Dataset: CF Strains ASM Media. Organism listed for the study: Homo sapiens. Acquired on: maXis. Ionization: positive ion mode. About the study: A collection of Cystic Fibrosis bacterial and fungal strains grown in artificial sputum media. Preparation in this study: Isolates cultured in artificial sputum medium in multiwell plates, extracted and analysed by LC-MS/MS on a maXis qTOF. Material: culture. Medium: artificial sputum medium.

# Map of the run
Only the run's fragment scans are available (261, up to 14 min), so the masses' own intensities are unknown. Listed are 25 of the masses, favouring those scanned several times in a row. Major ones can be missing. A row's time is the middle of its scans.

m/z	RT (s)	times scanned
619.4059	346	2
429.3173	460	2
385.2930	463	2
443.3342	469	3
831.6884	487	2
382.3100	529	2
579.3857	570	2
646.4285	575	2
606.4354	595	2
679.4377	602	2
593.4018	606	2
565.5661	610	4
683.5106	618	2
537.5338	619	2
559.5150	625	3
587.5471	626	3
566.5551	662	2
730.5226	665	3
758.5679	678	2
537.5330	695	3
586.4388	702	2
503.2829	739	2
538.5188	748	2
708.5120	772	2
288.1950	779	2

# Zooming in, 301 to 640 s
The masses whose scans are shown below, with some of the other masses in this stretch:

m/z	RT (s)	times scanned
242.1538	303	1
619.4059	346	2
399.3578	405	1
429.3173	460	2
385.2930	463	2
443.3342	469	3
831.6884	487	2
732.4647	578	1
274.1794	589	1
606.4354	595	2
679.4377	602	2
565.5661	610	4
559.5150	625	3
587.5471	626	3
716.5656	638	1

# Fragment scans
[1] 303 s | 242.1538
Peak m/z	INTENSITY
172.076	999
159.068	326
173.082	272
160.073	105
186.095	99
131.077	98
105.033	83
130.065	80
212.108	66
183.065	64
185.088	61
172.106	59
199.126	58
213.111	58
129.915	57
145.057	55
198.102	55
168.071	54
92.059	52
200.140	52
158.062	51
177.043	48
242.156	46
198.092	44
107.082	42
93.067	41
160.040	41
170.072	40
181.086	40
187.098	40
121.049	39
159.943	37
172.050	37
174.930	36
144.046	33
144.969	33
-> Composition C16H20NO+; not identified further.

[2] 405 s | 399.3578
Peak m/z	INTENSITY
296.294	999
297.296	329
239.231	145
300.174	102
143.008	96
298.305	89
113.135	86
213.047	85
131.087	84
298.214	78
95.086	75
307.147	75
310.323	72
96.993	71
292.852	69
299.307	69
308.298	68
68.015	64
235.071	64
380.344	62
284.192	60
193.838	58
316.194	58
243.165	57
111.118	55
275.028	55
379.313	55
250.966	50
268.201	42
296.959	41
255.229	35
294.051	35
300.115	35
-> Likely formula C23H46N2O3 ([M+H]+, ion C23H47N2O3+).
Candidates for C23H46N2O3 [M+H]+, with the chance of each:
pendecamaine, CCCCCCCCCCCCCCCC(=O)NCCC[N+](C)(C)CC(=O)[O-], p=0.47
other, p=0.53

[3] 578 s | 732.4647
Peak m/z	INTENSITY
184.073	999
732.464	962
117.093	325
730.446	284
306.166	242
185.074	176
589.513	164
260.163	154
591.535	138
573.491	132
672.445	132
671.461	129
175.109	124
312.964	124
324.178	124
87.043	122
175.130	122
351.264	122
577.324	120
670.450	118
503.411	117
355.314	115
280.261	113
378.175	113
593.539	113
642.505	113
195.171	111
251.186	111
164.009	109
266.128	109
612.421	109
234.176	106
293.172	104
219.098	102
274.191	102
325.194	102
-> Precursor ion composition C41H67NO8P+; no structure assigned.

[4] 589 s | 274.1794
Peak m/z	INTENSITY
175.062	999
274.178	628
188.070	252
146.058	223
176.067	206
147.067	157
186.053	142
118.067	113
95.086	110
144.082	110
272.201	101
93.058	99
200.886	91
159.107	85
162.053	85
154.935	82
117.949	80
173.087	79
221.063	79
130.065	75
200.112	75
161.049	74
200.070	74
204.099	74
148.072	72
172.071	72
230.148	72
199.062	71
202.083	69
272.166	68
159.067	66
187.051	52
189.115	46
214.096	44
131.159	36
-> Likely formula C17H23NO2 ([M+H]+, ion C17H24NO2+).
Candidates for C17H23NO2 [M+H]+, with the chance of each:
3-hydroxy-2-octyl-1H-quinolin-4-one, CCCCCCCCc1nc2ccccc2c(O)c1O (in silico), p=0.11
1-hydroxy-2-octylquinolin-4-one, CCCCCCCCc1cc(=O)c2ccccc2n1O, p=0.09
other, p=0.80

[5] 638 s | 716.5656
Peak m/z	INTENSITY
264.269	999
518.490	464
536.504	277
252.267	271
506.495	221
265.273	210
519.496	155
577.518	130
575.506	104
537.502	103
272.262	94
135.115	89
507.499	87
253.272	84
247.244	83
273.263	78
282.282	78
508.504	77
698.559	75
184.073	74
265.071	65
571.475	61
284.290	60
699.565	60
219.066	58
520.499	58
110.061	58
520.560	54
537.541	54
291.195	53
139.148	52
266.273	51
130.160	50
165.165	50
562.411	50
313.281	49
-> C40H77NO9, [M+H]+: HexCer 34:1;O3 or an isomer (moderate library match). Only the total of carbons and double bonds is known.

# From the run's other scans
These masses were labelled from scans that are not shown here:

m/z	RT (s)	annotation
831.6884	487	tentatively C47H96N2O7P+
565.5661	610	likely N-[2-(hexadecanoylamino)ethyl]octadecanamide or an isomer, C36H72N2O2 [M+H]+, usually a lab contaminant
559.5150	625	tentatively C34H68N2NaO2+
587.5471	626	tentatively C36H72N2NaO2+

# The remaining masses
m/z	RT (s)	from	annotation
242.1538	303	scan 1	C16H20NO+
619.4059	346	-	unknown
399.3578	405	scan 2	probably C23H46N2O3 [M+H]+
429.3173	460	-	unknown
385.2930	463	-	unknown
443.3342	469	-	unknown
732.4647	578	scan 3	C41H67NO8P+
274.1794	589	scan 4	probably C17H23NO2 [M+H]+
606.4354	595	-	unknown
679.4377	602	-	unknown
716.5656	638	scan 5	tentatively HexCer 34:1;O3 or an isomer, C40H77NO9 [M+H]+